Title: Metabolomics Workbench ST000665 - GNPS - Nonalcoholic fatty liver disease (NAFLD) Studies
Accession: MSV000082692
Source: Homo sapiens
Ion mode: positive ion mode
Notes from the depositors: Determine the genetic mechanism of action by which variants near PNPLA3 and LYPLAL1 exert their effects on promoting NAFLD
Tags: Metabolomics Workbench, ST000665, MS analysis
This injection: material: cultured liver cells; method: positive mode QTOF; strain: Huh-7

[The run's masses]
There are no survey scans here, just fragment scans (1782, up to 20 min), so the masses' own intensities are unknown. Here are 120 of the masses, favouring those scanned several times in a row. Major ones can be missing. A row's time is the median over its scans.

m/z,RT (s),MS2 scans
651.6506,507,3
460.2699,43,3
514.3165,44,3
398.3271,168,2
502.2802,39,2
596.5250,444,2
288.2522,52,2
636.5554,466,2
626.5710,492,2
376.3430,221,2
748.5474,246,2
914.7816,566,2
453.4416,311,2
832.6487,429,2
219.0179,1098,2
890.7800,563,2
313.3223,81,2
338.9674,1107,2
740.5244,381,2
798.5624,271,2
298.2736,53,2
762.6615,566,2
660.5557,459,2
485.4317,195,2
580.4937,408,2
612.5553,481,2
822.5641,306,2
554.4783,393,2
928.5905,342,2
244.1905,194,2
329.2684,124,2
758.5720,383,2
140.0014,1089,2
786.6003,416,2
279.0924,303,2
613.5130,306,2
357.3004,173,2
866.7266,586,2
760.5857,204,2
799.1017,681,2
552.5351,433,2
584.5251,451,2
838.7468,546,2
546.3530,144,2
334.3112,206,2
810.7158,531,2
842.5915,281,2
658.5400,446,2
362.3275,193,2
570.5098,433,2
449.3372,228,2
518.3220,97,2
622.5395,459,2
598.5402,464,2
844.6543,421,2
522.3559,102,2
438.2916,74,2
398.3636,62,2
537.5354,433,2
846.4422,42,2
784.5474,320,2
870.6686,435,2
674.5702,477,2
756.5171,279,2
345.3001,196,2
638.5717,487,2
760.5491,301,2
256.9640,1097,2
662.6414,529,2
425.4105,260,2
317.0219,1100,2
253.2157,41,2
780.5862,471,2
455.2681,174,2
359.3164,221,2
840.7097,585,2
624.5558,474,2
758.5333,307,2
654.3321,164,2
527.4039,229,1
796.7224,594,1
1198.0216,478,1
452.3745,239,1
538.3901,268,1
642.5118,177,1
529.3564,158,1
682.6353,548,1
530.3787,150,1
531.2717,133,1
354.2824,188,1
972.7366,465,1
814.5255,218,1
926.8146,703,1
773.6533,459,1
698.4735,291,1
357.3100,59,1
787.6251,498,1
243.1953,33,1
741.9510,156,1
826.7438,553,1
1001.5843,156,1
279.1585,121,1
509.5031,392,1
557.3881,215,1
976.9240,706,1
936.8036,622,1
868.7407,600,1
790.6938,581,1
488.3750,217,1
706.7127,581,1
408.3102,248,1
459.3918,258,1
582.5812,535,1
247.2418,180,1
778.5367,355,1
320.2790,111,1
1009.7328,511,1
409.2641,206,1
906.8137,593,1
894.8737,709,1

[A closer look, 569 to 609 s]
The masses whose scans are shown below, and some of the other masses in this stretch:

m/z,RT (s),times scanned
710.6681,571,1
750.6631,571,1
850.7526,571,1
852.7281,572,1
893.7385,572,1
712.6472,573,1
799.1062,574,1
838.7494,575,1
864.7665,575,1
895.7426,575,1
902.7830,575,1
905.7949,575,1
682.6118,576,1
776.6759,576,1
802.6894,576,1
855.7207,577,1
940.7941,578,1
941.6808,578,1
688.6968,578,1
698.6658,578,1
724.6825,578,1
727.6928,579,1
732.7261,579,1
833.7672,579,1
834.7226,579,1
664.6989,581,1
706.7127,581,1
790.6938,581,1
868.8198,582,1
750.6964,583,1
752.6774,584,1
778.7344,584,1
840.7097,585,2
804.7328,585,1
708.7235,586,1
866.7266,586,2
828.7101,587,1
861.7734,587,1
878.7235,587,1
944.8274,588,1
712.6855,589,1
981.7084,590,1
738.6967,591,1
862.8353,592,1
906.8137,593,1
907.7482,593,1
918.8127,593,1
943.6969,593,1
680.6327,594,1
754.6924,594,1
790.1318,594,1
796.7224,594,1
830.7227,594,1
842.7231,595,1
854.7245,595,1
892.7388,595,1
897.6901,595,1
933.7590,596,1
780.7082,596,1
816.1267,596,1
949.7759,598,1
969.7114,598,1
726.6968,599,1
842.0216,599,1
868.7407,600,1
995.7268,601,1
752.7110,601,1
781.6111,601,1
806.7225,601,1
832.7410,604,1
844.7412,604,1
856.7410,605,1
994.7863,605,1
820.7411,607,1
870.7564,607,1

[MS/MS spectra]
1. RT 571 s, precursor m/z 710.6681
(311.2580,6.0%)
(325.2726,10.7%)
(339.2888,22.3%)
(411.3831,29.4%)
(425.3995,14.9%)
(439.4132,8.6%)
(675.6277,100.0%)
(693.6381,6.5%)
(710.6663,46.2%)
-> diacylglycerol; DG 41:1; C44H84O5; [M+NH4]+.
Assigned peaks:
  311.2580 C19H35O3+
  325.2726 C20H37O3+
  339.2888 C21H39O3+
  411.3831 C26H51O3+
  425.3995 C27H53O3+
  439.4132 C28H55O3+
  675.6277 C44H83O4+
  693.6381 C44H85O5+
  710.6663 C44H88NO5+ precursor

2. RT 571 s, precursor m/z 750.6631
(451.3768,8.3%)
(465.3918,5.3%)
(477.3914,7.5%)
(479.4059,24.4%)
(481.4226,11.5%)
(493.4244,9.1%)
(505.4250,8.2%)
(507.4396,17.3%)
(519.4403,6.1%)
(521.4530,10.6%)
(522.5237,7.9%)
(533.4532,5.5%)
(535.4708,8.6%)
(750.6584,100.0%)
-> Composition C46H88NO6+; not identified further. (p = 0.99). Class: Glycerolipids.
Assigned peaks:
  451.3768 C28H51O4+
  493.4244 C31H57O4+
  505.4250 C32H57O4+
  507.4396 C32H59O4+
  519.4403 C33H59O4+
  522.5237 C34H68NO2+
  535.4708 C34H63O4+
  750.6584 C46H88NO6+ precursor

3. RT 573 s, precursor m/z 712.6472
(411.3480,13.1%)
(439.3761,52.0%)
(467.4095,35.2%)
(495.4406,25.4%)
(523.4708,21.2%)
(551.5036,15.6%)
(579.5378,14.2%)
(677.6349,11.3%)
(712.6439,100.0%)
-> Composition C43H86NO6+; not identified further. (p = 1.00). Class: Glycerolipids.
Assigned peaks:
  411.3480 C25H47O4+
  467.4095 C29H55O4+
  495.4406 C31H59O4+
  523.4708 C33H63O4+
  551.5036 C35H67O4+
  579.5378 C37H71O4+
  712.6439 C43H86NO6+ precursor

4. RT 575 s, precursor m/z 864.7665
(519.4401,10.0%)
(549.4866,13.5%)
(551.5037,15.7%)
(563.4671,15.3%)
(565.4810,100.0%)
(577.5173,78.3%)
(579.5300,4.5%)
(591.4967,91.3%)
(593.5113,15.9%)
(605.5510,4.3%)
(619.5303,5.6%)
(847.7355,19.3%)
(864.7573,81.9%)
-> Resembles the [M+NH4]+ spectrum of TG 49:1 (m/z 836.7702); the precursor differs by +CO. Likely C53H98O7, observed as [M+NH4]+. The formula is firmer than the structure.
Assigned peaks:
  549.4866 C35H65O4+
  551.5037 C35H67O4+
  563.4671 C35H63O5+
  565.4810 C35H65O5+
  577.5173 C37H69O4+
  591.4967 C37H67O5+
  619.5303 C39H71O5+

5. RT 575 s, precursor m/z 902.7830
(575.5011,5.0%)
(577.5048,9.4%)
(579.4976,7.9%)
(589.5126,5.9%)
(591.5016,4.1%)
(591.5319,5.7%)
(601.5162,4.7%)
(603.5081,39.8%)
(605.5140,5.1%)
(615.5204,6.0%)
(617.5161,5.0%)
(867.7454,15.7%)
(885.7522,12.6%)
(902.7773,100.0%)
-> Composition C56H104NO7+; not identified further. (p = 0.98).
Assigned peaks:
  575.5011 C37H67O4+
  577.5048 C33H69O7+
  579.4976 C36H67O5+
  591.5016 C37H67O5+
  615.5204 C36H71O7+
  617.5161 C39H69O5+
  867.7454 C56H99O6+
  885.7522 C56H101O7+
  902.7773 C56H104NO7+ precursor

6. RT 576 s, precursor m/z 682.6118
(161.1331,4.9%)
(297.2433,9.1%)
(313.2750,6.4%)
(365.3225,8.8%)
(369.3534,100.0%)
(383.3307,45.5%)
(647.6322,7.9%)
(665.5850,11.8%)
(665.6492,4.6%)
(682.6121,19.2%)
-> Lipid CE 18:2;O (C45H76O3, [M+NH4]+); chains and positions are not fixed. (p = 0.94).
Assigned peaks:
  161.1331 C12H17+
  297.2433 C18H33O3+
  313.2750 C19H37O3+
  365.3225 C27H41+
  369.3534 C27H45+
  383.3307 C27H43O+
  665.5850 C45H77O3+
  682.6121 C45H80NO3+ precursor

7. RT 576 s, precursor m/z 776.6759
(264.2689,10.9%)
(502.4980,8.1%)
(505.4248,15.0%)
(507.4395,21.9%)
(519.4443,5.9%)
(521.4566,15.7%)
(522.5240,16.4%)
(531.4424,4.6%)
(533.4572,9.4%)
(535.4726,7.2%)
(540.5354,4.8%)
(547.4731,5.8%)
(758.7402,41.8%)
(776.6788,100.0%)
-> Composition C48H90NO6+; not identified further. (p = 0.99).
Assigned peaks:
  264.2689 C18H34N+
  502.4980 C34H64NO+
  505.4248 C32H57O4+
  507.4395 C32H59O4+
  519.4443 C33H59O4+
  521.4566 C33H61O4+
  522.5240 C34H68NO2+
  531.4424 C34H59O4+
  533.4572 C34H61O4+
  535.4726 C34H63O4+
  540.5354 C34H70NO3+
  547.4731 C35H63O4+
  776.6788 C48H90NO6+ precursor

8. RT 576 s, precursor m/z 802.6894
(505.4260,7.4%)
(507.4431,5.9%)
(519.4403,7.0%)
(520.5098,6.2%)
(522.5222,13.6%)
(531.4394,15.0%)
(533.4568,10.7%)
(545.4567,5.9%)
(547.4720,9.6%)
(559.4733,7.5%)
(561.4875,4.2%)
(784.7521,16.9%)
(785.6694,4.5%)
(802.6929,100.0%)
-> Tentative composition C50H92NO6+. (p = 0.66).
Assigned peaks:
  505.4260 C32H57O4+
  507.4431 C32H59O4+
  519.4403 C33H59O4+
  520.5098 C34H66NO2+
  531.4394 C34H59O4+
  533.4568 C34H61O4+
  545.4567 C35H61O4+
  547.4720 C35H63O4+
  559.4733 C36H63O4+
  561.4875 C36H65O4+
  785.6694 C50H89O6+
  802.6929 C50H92NO6+ precursor

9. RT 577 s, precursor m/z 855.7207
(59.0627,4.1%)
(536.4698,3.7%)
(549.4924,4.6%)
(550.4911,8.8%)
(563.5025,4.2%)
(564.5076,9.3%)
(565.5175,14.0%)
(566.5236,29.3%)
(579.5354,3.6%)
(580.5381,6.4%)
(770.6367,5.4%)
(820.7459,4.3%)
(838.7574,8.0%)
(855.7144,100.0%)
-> Tentative composition C53H95N2O6+. This ion alone may not settle the call.

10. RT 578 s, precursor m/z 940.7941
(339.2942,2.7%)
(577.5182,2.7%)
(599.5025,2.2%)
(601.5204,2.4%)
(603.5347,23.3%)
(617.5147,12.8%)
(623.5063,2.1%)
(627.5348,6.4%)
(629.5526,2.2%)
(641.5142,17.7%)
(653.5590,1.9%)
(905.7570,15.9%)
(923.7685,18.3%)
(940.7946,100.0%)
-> Tentative composition C59H106NO7+.
Assigned peaks:
  339.2942 C24H37N+•
  577.5182 C37H69O4+
  599.5025 C39H67O4+
  601.5204 C39H69O4+
  603.5347 C39H71O4+
  617.5147 C39H69O5+
  623.5063 C41H67O4+
  627.5348 C41H71O4+
  629.5526 C41H73O4+
  641.5142 C41H69O5+
  905.7570 C59H101O6+
  923.7685 C59H103O7+
  940.7946 C59H106NO7+ precursor

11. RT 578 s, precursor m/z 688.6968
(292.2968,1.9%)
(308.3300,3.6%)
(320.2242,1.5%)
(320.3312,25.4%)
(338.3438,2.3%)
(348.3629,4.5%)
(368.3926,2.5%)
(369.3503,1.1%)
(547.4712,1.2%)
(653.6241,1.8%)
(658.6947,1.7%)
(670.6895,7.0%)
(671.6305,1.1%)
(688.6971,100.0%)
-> Tentatively the lipid Cer 46:1;O2 (C46H91NO3, [M+H-H2O]+). (p = 0.68).
Assigned peaks:
  308.3300 C21H42N+
  320.3312 C22H42N+
  338.3438 C22H44NO+
  348.3629 C24H46N+
  369.3503 C27H45+
  670.6895 C46H88NO+
  688.6971 C46H90NO2+ precursor

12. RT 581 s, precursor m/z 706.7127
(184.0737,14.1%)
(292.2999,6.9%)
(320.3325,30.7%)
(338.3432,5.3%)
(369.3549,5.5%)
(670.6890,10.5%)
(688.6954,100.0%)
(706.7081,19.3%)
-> Appears at about the same time as scan 11, and the two masses fit one molecule, C46H91NO3, as [M+H-H2O]+ there and [M+H]+ here. That would make the ion C46H92NO3+.
Assigned peaks:
  292.2999 C20H38N+
  320.3325 C22H42N+
  338.3432 C22H44NO+
  369.3549 C27H45+
  670.6890 C46H88NO+
  688.6954 C46H90NO2+
  706.7081 C46H92NO3+ precursor

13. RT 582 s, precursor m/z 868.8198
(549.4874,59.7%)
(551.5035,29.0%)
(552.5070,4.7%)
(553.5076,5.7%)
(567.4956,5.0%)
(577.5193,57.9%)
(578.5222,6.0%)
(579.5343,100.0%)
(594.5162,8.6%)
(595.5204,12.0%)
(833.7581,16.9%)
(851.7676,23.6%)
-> Tentative composition C54H108NO6+. The selected precursor is its M+2 isotope peak.

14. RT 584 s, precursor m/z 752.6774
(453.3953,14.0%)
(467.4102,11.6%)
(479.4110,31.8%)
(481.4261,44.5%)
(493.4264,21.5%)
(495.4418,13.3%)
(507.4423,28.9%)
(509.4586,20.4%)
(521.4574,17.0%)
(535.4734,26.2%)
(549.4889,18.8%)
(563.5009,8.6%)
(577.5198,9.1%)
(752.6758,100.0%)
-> Lipid: TG 43:1 (C46H86O6, [M+NH4]+).
Assigned peaks:
  453.3953 C28H53O4+
  467.4102 C29H55O4+
  479.4110 C30H55O4+
  481.4261 C30H57O4+
  493.4264 C31H57O4+
  495.4418 C31H59O4+
  507.4423 C32H59O4+
  509.4586 C32H61O4+
  521.4574 C33H61O4+
  535.4734 C34H63O4+
  549.4889 C35H65O4+
  577.5198 C37H69O4+
  752.6758 C46H90NO6+ precursor

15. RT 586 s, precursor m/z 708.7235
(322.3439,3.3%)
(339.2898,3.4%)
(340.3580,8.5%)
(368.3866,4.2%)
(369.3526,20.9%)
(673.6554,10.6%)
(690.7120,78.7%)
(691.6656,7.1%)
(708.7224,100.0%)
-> Likely formula C46H93NO3 ([M+H]+, ion C46H94NO3+). (p = 0.97).
Assigned peaks:
  339.2898 C21H39O3+
  340.3580 C22H46NO+
  369.3526 C27H45+
  690.7120 C46H92NO2+
  708.7224 C46H94NO3+ precursor

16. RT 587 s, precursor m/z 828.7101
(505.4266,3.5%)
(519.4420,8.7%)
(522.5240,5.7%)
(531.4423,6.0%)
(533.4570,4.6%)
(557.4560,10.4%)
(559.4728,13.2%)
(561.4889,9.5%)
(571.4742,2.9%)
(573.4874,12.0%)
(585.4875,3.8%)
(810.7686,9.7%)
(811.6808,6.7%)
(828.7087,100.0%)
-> Composition C52H94NO6+; not identified further. (p = 0.98).
Assigned peaks:
  505.4266 C32H57O4+
  519.4420 C33H59O4+
  522.5240 C34H68NO2+
  531.4423 C34H59O4+
  533.4570 C34H61O4+
  557.4560 C36H61O4+
  559.4728 C36H63O4+
  561.4889 C36H65O4+
  571.4742 C37H63O4+
  573.4874 C37H65O4+
  585.4875 C38H65O4+
  811.6808 C52H91O6+
  828.7087 C52H94NO6+ precursor

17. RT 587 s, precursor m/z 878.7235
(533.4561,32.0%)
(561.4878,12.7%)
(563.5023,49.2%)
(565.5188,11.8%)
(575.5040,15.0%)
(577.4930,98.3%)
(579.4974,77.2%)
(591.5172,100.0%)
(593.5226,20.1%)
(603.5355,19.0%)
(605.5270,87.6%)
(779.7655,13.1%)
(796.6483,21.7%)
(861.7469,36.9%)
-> Composition C56H96NO6+; not identified further. (p = 0.96).
Assigned peaks:
  533.4561 C34H61O4+
  561.4878 C36H65O4+
  563.5023 C36H67O4+
  565.5188 C36H69O4+
  575.5040 C37H67O4+
  579.4974 C36H67O5+
  591.5172 C41H67O2+
  603.5355 C39H71O4+
  605.5270 C42H69O2+
  796.6483 C50H86NO6+

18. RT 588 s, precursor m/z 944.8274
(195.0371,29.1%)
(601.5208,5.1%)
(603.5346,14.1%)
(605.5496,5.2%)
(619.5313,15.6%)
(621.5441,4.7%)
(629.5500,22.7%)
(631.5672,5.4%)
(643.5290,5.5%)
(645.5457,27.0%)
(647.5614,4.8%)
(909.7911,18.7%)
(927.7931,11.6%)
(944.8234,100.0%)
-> Composition C59H110NO7+; not identified further. (p = 0.96).
Assigned peaks:
  601.5208 C39H69O4+
  603.5346 C39H71O4+
  605.5496 C39H73O4+
  619.5313 C39H71O5+
  621.5441 C39H73O5+
  629.5500 C41H73O4+
  631.5672 C41H75O4+
  643.5290 C41H71O5+
  645.5457 C41H73O5+
  647.5614 C41H75O5+
  909.7911 C59H105O6+
  944.8234 C59H110NO7+ precursor

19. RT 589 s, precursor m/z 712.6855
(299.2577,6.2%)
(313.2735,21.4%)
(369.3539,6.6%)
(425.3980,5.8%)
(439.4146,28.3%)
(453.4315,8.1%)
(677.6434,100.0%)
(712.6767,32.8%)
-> Level 3: DG 16:0_25:0 | C44H86O5 | [M+NH4]+.
Assigned peaks:
  299.2577 C18H35O3+
  313.2735 C19H37O3+
  369.3539 C27H45+
  425.3980 C27H53O3+
  439.4146 C28H55O3+
  453.4315 C29H57O3+
  677.6434 C44H85O4+
  712.6767 C44H90NO5+ precursor

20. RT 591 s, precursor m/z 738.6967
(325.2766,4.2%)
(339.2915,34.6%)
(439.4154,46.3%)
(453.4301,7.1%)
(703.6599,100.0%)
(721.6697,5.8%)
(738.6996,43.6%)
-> diacylglycerol; DG 18:1_25:0; C46H88O5; [M+NH4]+. Double-bond positions are not determined.
Assigned peaks:
  325.2766 C20H37O3+
  339.2915 C21H39O3+
  439.4154 C28H55O3+
  453.4301 C29H57O3+
  703.6599 C46H87O4+
  721.6697 C46H89O5+
  738.6996 C46H92NO5+ precursor

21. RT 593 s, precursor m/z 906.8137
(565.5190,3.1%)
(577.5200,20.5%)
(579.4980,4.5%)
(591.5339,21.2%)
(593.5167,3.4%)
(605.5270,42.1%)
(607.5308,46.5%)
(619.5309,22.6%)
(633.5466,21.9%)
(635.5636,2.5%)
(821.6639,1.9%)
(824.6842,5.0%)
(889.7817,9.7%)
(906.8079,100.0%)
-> Tentative composition C56H108NO7+. (p = 0.58).
Assigned peaks:
  565.5190 C36H69O4+
  577.5200 C37H69O4+
  579.4980 C36H67O5+
  591.5339 C38H71O4+
  593.5167 C37H69O5+
  607.5308 C38H71O5+
  619.5309 C39H71O5+
  633.5466 C40H73O5+
  635.5636 C40H75O5+
  906.8079 C56H108NO7+ precursor

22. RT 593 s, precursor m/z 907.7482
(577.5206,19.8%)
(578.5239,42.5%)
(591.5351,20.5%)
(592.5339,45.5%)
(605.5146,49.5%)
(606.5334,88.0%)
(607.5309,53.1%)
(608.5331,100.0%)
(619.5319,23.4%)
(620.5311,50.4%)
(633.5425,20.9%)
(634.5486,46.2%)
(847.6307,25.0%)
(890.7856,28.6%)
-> Tentative composition C57H99N2O6+. This ion alone may not settle the call. (p = 0.76).
Assigned peaks:
  592.5339 C37H70NO4+
  605.5146 C38H69O5+
  606.5334 C37H70N2O4+•
  607.5309 C38H71O5+
  608.5331 C40H68N2O2+•
  619.5319 C39H71O5+
  634.5486 C42H70N2O2+•

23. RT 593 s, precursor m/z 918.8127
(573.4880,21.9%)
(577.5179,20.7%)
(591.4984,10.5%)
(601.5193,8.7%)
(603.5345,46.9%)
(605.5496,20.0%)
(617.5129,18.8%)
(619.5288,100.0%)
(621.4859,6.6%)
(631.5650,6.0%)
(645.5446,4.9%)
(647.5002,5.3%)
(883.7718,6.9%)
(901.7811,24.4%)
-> Composition C57H108NO7+; not identified further. (p = 0.99).
Assigned peaks:
  573.4880 C37H65O4+
  577.5179 C37H69O4+
  591.4984 C37H67O5+
  601.5193 C39H69O4+
  603.5345 C39H71O4+
  605.5496 C39H73O4+
  617.5129 C39H69O5+
  619.5288 C39H71O5+
  631.5650 C41H75O4+
  645.5446 C41H73O5+
  883.7718 C57H103O6+

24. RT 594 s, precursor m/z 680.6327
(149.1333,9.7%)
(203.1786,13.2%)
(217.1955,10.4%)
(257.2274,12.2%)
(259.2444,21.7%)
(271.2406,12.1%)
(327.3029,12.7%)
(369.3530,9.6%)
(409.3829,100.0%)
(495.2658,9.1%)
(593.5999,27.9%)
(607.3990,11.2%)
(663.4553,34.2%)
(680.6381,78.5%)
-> Likely formula C46H78O2 ([M+NH4]+, ion C46H82NO2+). (p = 0.87).
Possible structures for C46H78O2 [M+NH4]+ (probability):
  lanosteryl palmitoleate, CCCCCCC=CCCCCCCCC(=O)OC1CCC2(C)C3=C(CCC2C1(C)C)C1(C)CCC(C(C)CCC=C(C)C)C1(C)CC3, p=12%
  C=C(C)C1CCC2(C)CCC3(C)C(CCC4C5(C)CCC(OC(=O)CCCCCCCC=CCCCCCC)C(C)(C)C5CCC43C)C12 (in silico), p=8%
  other, p=80%
Assigned peaks:
  149.1333 C11H17+
  217.1955 C16H25+
  257.2274 C19H29+
  259.2444 C19H31+
  369.3530 C27H45+
  409.3829 C30H49+
  593.5999 C43H77+
  680.6381 C46H82NO2+ precursor

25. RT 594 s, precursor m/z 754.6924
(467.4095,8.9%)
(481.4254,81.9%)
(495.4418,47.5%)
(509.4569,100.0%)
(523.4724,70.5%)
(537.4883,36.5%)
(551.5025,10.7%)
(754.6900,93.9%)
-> [M+NH4]+ of TG 43:0, C46H88O6 (rule-based lipid annotation).
Assigned peaks:
  467.4095 C29H55O4+
  481.4254 C30H57O4+
  495.4418 C31H59O4+
  509.4569 C32H61O4+
  523.4724 C33H63O4+
  537.4883 C34H65O4+
  551.5025 C35H67O4+
  754.6900 C46H92NO6+ precursor

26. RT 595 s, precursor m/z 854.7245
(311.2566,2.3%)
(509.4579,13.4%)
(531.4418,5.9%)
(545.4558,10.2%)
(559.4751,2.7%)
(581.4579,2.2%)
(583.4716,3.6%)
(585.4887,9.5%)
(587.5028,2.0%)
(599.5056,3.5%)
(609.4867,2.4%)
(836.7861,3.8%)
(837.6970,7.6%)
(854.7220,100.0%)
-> [M+NH4]+ of TG 51:6, C54H92O6 (rule-based lipid annotation).
Assigned peaks:
  509.4579 C32H61O4+
  531.4418 C34H59O4+
  545.4558 C35H61O4+
  559.4751 C36H63O4+
  581.4579 C38H61O4+
  583.4716 C38H63O4+
  585.4887 C38H65O4+
  587.5028 C38H67O4+
  599.5056 C39H67O4+
  609.4867 C40H65O4+
  837.6970 C54H93O6+
  854.7220 C54H96NO6+ precursor

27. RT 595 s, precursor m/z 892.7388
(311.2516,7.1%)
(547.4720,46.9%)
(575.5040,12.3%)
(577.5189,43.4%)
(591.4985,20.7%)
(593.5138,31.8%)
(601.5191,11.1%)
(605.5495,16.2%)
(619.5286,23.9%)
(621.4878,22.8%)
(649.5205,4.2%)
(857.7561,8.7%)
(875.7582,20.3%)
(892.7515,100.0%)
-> [M+NH4]+ of TG 54:8, C57H94O6 (rule-based lipid annotation).
Assigned peaks:
  547.4720 C35H63O4+
  575.5040 C37H67O4+
  577.5189 C37H69O4+
  591.4985 C37H67O5+
  593.5138 C37H69O5+
  601.5191 C39H69O4+
  605.5495 C39H73O4+
  619.5286 C39H71O5+
  621.4878 C41H65O4+
  649.5205 C43H69O4+
  892.7515 C57H98NO6+ precursor

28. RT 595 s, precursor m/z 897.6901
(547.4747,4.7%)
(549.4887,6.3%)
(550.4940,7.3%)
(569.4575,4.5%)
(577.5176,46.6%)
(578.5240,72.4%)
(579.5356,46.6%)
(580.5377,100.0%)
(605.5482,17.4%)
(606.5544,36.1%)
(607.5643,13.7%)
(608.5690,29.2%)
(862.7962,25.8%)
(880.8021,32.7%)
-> Elutes with scan 27, and the two masses fit one molecule, C57H94O6, as [M+NH4]+ there and [M+Na]+ here. So this ion is probably C57H94NaO6+.

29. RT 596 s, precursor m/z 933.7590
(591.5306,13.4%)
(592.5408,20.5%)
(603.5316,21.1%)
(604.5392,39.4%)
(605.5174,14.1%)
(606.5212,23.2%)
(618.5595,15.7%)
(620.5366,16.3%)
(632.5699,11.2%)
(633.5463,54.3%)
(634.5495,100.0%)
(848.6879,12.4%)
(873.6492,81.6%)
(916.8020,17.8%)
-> Tentative composition C59H101N2O6+. This ion alone may not settle the call. (p = 0.82).
Assigned peaks:
  603.5316 C34H71N2O6+
  605.5174 C38H69O5+
  606.5212 C38H70O5+•
  620.5366 C39H72O5+•
  633.5463 C40H73O5+
  634.5495 C42H70N2O2+•
  848.6879 C55H92O6+•

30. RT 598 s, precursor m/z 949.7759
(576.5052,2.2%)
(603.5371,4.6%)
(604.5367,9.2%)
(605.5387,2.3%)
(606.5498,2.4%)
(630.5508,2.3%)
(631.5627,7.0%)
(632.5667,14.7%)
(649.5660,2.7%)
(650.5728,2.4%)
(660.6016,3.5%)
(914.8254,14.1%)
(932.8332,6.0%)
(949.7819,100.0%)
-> Tentative composition C59H106NaO7+. This ion alone may not settle the call.

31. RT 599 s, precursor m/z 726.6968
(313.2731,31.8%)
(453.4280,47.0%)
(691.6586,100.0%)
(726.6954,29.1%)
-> Level 3: DG 16:0_26:0 | C45H88O5 | [M+NH4]+.
Assigned peaks:
  313.2731 C19H37O3+
  691.6586 C45H87O4+
  726.6954 C45H92NO5+ precursor

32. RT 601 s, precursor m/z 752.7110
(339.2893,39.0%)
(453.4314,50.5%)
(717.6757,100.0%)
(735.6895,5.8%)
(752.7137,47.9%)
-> The fragments point to diacylglycerol: DG 18:1_26:0, C47H90O5, [M+NH4]+.
Assigned peaks:
  339.2893 C21H39O3+
  453.4314 C29H57O3+
  717.6757 C47H89O4+
  735.6895 C47H91O5+
  752.7137 C47H94NO5+ precursor

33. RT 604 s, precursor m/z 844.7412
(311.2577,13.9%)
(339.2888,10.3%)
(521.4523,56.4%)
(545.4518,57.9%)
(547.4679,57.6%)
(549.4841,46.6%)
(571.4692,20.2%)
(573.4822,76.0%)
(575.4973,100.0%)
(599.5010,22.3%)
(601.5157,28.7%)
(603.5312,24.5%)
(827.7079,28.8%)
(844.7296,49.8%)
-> The ion is best explained as C53H98NO6+.
Assigned peaks:
  311.2577 C19H35O3+
  339.2888 C21H39O3+
  599.5010 C39H67O4+

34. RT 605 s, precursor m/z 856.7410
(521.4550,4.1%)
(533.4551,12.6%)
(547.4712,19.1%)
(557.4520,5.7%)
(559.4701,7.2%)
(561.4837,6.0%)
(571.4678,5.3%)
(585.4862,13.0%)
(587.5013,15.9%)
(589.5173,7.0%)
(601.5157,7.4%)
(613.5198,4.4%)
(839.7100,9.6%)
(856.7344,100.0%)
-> Lipid: TG 51:5 (C54H94O6, [M+NH4]+).
Assigned peaks:
  521.4550 C33H61O4+
  533.4551 C34H61O4+
  547.4712 C35H63O4+
  559.4701 C36H63O4+
  585.4862 C38H65O4+
  587.5013 C38H67O4+
  589.5173 C38H69O4+
  613.5198 C40H69O4+
  839.7100 C54H95O6+
  856.7344 C54H98NO6+ precursor

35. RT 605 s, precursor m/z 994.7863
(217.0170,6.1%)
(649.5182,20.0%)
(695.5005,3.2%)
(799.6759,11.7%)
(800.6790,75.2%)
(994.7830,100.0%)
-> Composition C65H104NO6+; not identified further. (p = 0.96). Class: Glycerolipids. A better scan would help confirm this.
Assigned peaks:
  649.5182 C43H69O4+
  695.5005 C47H67O4+
  799.6759 C58H87O+
  800.6790 C50H90NO6+
  994.7830 C65H104NO6+ precursor

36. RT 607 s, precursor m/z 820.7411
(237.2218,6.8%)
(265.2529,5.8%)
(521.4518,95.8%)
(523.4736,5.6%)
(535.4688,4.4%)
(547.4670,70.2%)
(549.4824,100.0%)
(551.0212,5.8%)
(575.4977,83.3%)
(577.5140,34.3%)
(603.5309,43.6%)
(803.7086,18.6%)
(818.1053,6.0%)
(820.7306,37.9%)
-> Composition C51H98NO6+; not identified further. A better scan would help confirm this.

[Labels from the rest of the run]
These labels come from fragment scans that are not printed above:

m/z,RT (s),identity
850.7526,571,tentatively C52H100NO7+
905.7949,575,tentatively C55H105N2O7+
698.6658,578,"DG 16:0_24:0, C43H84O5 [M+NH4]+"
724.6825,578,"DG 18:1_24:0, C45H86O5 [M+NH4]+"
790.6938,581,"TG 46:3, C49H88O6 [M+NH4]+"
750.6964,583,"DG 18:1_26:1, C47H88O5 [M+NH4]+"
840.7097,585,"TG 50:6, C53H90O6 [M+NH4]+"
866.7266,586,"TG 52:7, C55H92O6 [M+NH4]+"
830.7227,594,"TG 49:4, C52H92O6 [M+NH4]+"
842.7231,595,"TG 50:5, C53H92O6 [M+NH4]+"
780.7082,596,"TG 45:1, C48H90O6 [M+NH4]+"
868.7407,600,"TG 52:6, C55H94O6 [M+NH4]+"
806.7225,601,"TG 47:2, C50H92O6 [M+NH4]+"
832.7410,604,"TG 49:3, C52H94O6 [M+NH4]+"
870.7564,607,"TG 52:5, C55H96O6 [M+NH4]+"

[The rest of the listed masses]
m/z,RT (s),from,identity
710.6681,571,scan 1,"DG 41:1, C44H84O5 [M+NH4]+"
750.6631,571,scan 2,C46H88NO6+
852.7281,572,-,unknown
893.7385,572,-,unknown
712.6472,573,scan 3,C43H86NO6+
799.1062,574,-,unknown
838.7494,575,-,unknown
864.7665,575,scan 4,probably C53H98O7 [M+NH4]+
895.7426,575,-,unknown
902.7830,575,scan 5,C56H104NO7+
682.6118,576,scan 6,"CE 18:2;O, C45H76O3 [M+NH4]+"
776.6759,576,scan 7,C48H90NO6+
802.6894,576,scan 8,tentatively C50H92NO6+
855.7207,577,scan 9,tentatively C53H95N2O6+
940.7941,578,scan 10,tentatively C59H106NO7+
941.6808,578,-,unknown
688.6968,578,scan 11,"tentatively Cer 46:1;O2, C46H91NO3 [M+H-H2O]+"
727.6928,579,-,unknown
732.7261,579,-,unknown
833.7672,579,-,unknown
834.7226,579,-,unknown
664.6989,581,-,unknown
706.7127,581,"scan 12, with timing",probably [M+H]+ of the molecule that gives 688.6968 (tentatively Cer 46:1;O2)
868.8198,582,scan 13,perhaps an isotope peak of C54H108NO6+
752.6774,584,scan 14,"TG 43:1, C46H86O6 [M+NH4]+"
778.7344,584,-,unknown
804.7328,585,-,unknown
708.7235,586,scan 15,probably C46H93NO3 [M+H]+
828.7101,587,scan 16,C52H94NO6+
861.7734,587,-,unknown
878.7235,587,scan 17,C56H96NO6+
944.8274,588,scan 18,C59H110NO7+
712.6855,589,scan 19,"DG 16:0_25:0, C44H86O5 [M+NH4]+"
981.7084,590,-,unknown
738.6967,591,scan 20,"DG 18:1_25:0, C46H88O5 [M+NH4]+"
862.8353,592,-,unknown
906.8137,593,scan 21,tentatively C56H108NO7+
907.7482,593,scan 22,tentatively C57H99N2O6+
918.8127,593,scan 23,C57H108NO7+
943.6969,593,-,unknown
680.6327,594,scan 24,probably C46H78O2 [M+NH4]+
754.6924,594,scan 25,"TG 43:0, C46H88O6 [M+NH4]+"
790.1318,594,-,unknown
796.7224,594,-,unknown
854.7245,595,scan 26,"TG 51:6, C54H92O6 [M+NH4]+"
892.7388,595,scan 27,"TG 54:8, C57H94O6 [M+NH4]+"
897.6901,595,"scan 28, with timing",probably [M+Na]+ of the molecule that gives 892.7388 (TG 54:8)
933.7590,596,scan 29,tentatively C59H101N2O6+
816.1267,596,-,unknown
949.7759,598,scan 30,tentatively C59H106NaO7+
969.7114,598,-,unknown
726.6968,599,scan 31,"DG 16:0_26:0, C45H88O5 [M+NH4]+"
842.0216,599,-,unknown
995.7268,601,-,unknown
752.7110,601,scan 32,"DG 18:1_26:0, C47H90O5 [M+NH4]+"
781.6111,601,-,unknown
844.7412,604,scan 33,C53H98NO6+
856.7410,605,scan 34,"TG 51:5, C54H94O6 [M+NH4]+"
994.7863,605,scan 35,probably C65H104NO6+
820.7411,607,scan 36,probably C51H98NO6+

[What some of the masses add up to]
- At 578 s, 2 masses probably come from one molecule, tentatively Cer 46:1;O2 (C46H91NO3): 688.6968 [M+H-H2O]+ and 706.7127 [M+H]+.
- At 595 s, 2 masses probably come from one molecule, TG 54:8 (C57H94O6): 892.7388 [M+NH4]+ and 897.6901 [M+Na]+.